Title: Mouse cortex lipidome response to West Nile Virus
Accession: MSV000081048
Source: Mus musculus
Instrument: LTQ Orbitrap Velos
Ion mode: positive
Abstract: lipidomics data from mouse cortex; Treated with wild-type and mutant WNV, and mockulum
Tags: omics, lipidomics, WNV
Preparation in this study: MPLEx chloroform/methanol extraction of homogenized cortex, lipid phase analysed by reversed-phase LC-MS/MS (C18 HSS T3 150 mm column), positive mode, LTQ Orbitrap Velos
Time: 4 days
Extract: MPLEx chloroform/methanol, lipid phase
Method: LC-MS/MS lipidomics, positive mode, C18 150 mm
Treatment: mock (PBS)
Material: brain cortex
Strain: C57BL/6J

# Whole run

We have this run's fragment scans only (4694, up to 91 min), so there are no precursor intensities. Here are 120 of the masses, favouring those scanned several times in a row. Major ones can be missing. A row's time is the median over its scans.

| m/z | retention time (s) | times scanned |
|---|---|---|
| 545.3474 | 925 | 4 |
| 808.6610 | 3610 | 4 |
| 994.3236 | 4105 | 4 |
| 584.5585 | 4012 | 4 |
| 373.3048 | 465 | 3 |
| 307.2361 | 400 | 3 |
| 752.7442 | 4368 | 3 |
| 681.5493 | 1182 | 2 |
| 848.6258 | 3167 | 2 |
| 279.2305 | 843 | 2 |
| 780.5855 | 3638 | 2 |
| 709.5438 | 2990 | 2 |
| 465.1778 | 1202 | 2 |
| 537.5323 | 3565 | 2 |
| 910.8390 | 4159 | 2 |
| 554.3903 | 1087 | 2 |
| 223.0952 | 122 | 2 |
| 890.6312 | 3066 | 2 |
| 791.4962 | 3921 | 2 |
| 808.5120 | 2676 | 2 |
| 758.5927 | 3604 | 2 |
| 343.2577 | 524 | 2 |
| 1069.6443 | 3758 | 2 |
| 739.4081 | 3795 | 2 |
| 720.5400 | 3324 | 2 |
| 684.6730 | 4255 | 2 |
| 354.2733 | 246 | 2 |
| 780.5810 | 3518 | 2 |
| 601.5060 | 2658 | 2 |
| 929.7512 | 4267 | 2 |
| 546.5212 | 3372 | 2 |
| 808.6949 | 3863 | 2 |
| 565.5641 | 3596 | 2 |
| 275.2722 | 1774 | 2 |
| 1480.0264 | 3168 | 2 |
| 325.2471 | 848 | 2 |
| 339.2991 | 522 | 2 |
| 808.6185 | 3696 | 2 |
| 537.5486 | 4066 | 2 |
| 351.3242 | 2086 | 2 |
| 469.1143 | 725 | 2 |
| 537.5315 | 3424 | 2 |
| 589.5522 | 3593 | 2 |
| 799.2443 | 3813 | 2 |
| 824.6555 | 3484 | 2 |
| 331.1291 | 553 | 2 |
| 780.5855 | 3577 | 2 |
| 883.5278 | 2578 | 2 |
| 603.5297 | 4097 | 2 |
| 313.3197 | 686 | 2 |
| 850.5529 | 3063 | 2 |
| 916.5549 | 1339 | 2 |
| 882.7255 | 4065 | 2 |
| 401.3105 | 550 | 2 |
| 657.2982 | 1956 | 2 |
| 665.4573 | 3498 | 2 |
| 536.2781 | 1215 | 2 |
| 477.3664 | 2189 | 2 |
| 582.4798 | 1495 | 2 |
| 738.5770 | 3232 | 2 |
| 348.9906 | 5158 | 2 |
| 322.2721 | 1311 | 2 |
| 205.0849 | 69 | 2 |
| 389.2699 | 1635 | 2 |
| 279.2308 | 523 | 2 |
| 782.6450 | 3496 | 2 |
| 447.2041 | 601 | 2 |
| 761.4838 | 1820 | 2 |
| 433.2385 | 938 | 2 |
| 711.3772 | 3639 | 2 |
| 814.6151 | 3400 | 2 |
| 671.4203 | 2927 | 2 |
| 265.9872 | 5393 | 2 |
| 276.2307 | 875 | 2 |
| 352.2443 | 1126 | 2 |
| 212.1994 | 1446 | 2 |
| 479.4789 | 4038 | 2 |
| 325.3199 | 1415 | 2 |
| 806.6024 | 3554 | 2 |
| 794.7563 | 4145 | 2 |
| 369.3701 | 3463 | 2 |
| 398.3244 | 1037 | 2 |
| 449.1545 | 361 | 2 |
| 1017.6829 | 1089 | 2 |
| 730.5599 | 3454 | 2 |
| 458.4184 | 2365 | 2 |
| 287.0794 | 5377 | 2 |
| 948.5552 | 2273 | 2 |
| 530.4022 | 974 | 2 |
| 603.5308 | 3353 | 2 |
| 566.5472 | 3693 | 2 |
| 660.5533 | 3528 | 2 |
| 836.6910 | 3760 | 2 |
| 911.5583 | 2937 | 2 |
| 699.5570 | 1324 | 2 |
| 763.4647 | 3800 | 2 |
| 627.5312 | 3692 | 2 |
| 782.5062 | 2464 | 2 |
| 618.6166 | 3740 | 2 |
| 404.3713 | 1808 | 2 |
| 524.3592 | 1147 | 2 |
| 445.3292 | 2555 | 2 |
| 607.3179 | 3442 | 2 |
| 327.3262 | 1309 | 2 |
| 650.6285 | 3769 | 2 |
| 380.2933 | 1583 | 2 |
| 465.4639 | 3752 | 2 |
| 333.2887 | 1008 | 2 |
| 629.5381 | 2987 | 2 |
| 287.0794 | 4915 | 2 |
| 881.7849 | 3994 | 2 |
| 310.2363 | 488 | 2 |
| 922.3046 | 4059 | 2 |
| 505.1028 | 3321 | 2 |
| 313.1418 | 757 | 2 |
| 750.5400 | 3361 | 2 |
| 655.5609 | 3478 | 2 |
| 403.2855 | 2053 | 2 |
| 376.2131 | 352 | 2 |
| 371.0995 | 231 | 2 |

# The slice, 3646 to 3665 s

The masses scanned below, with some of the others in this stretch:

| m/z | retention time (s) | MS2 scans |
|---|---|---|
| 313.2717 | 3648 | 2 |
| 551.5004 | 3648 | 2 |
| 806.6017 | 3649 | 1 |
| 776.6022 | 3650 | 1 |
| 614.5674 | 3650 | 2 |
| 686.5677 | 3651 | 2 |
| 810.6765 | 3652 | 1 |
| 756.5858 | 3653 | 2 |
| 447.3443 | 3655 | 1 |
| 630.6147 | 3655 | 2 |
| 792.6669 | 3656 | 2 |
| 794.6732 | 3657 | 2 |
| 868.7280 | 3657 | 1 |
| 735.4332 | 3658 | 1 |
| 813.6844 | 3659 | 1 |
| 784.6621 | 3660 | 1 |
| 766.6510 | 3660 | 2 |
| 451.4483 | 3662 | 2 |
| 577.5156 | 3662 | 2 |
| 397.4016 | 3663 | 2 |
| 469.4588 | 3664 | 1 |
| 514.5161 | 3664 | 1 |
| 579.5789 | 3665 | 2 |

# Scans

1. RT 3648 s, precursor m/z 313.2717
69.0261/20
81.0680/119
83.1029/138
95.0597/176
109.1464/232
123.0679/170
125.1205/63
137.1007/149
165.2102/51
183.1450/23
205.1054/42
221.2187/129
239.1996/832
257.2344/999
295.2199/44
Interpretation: Ion formula C19H37O3+; adduct and structure open. A better scan would help confirm this. Some main peaks are unassigned, so the spectrum may be mixed.

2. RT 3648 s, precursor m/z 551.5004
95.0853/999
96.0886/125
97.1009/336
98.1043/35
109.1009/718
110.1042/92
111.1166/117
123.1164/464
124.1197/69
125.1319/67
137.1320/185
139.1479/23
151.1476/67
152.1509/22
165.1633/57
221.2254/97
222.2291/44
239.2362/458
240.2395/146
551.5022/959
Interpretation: Ion formula C35H67O4+; adduct and structure open.
Peak formulas, by exact mass:
m/z 95.0853 C7H11+
m/z 97.1009 C7H13+
m/z 109.1009 C8H13+
m/z 111.1166 C8H15+
m/z 123.1164 C9H15+
m/z 125.1319 C9H17+
m/z 137.1320 C10H17+
m/z 151.1476 C11H19+
m/z 165.1633 C12H21+
m/z 221.2254 C16H29+
m/z 239.2362 C16H31O+
m/z 551.5022 C35H67O4+ (precursor)

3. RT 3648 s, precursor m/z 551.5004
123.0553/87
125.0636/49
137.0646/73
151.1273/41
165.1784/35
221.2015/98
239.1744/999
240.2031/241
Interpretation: Ion formula C35H67O4+; adduct and structure open. A better scan would help confirm this.

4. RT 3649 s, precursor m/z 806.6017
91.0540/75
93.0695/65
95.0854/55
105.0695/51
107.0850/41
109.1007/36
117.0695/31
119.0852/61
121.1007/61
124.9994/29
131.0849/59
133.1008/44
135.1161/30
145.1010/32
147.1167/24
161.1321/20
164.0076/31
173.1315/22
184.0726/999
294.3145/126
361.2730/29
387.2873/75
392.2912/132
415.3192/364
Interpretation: Ion formula probably C47H85NO7P+.
Peak formulas, by exact mass:
m/z 91.0540 C7H7+
m/z 93.0695 C7H9+
m/z 95.0854 C7H11+
m/z 105.0695 C8H9+
m/z 107.0850 C8H11+
m/z 119.0852 C9H11+
m/z 121.1007 C9H13+
m/z 131.0849 C10H11+
m/z 133.1008 C10H13+
m/z 184.0726 C5H15NO4P+
m/z 294.3145 C20H40N+
m/z 387.2873 C25H39O3+
m/z 392.2912 C20H43NO4P+
m/z 415.3192 C27H43O3+

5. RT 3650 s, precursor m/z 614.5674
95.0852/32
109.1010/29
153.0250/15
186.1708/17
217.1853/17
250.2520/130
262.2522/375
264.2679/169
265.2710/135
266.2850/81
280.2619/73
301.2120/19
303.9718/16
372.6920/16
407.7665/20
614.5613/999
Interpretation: Low-mass fragments fit 109.1010 C8H13+, 95.0852 C7H11+.

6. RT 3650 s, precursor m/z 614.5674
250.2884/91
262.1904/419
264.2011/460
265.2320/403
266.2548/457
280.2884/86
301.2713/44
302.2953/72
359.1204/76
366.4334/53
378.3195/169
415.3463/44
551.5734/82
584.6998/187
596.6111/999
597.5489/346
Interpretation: Ion formula probably C37H76NO5+.

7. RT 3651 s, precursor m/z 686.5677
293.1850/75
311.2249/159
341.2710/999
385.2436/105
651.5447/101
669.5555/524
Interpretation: Ion formula probably C43H76NO5+. A better scan would help confirm this.
Peak formulas, by exact mass:
m/z 311.2249 C21H29NO+•
m/z 341.2710 C23H35NO+•

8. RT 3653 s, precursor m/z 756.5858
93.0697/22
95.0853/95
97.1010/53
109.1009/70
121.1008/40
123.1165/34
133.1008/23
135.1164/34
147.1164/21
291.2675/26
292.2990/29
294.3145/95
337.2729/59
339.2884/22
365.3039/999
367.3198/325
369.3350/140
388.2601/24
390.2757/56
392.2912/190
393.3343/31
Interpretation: C43H83NO7P+; most likely C43H82NO7P as [M+H]+. No structure assigned.
Peak formulas, by exact mass:
m/z 95.0853 C7H11+
m/z 97.1010 C7H13+
m/z 109.1009 C8H13+
m/z 121.1008 C9H13+
m/z 294.3145 C20H40N+
m/z 337.2729 C21H37O3+
m/z 365.3039 C23H41O3+
m/z 367.3198 C23H43O3+
m/z 369.3350 C23H45O3+
m/z 390.2757 C20H41NO4P+
m/z 392.2912 C20H43NO4P+

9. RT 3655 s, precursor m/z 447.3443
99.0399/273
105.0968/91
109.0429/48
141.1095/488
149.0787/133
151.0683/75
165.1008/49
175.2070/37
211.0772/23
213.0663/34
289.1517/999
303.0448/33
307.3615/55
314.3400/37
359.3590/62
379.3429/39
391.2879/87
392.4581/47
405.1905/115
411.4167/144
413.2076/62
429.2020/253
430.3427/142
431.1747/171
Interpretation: Ion formula probably C28H47O4+. A better scan would help confirm this.

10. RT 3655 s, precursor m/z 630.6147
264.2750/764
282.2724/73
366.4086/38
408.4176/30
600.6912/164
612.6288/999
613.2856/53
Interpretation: Ion formula probably C42H80NO2+. A better scan would help confirm this. Some main peaks are unassigned, so the spectrum may be mixed.

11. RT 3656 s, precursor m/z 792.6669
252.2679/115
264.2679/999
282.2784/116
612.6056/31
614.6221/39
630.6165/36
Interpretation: C48H90NO7+; most likely C48H91NO8 as [M+H-H2O]+. No structure assigned.
Peak formulas, by exact mass:
m/z 252.2679 C17H34N+
m/z 264.2679 C18H34N+
m/z 282.2784 C18H36NO+

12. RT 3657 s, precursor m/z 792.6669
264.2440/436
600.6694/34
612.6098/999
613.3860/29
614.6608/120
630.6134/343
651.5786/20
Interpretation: Ion formula probably C48H90NO7+.

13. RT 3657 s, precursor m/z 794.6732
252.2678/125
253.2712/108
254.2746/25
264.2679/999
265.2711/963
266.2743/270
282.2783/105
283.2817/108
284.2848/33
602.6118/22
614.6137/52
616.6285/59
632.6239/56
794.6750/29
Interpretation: Ion formula C48H90NO7+; adduct and structure open. What was isolated is the M+2 isotope of that ion.

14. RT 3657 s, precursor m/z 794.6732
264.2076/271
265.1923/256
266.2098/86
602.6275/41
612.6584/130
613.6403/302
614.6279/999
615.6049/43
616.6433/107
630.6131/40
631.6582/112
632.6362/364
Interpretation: Ion formula probably C48H90NO7+. What was isolated is the M+2 isotope of that ion.

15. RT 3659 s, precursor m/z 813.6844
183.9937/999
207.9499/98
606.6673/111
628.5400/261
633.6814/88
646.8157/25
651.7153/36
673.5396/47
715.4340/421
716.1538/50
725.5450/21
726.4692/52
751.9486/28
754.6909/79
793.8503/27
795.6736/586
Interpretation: Ion formula probably C47H94N2O6P+. A better scan would help confirm this.

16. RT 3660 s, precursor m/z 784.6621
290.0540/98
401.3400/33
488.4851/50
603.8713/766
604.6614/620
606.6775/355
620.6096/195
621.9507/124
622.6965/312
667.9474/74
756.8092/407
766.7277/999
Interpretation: Ion formula probably C46H90NO8+. A better scan would help confirm this. Some main peaks are unassigned, so the spectrum may be mixed.

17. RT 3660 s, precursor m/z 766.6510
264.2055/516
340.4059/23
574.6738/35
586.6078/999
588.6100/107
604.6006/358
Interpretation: Ion formula probably C46H88NO7+.

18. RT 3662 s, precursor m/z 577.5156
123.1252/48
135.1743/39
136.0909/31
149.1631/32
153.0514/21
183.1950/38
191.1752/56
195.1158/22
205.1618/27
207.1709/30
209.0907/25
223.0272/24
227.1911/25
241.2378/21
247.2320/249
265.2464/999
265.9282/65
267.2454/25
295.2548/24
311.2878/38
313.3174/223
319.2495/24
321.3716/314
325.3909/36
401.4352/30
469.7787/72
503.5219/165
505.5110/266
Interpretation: Ion formula C37H69O4+; adduct and structure open. A better scan would help confirm this.

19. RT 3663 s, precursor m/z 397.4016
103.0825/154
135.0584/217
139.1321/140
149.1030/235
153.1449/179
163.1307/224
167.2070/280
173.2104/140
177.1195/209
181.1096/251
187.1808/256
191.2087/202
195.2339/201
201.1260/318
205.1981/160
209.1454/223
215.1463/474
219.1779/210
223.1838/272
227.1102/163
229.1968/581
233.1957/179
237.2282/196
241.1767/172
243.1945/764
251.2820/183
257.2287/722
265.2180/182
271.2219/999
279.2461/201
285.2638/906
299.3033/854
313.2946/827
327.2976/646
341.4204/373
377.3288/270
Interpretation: Ion formula probably C26H53O2+. Some main peaks are unassigned, so the spectrum may be mixed.

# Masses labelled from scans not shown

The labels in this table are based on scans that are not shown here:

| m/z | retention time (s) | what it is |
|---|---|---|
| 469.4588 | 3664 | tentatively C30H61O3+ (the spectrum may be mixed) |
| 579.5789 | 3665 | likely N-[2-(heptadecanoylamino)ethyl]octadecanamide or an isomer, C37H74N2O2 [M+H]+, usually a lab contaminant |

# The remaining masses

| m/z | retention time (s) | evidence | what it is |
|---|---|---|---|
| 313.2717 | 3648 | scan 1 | probably C19H37O3+ (the spectrum may be mixed) |
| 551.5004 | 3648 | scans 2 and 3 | C35H67O4+ |
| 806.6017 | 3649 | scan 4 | tentatively C47H85NO7P+ |
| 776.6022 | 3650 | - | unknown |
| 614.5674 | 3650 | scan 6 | tentatively C37H76NO5+ |
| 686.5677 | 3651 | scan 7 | tentatively C43H76NO5+ |
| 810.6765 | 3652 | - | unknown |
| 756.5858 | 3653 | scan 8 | probably C43H82NO7P [M+H]+ |
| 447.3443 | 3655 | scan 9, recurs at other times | tentatively C28H47O4+ (perhaps background, or a peak's tail) |
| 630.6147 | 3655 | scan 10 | tentatively C42H80NO2+ (the spectrum may be mixed) |
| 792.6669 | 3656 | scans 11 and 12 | probably C48H91NO8 [M+H-H2O]+ |
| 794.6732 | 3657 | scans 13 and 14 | perhaps an isotope peak of C48H90NO7+ |
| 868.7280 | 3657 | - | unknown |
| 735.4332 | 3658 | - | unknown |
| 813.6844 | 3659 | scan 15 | tentatively C47H94N2O6P+ |
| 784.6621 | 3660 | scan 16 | tentatively C46H90NO8+ (the spectrum may be mixed) |
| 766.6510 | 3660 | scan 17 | tentatively C46H88NO7+ |
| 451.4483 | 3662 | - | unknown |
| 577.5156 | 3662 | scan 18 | probably C37H69O4+ |
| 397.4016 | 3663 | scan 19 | tentatively C26H53O2+ (the spectrum may be mixed) |
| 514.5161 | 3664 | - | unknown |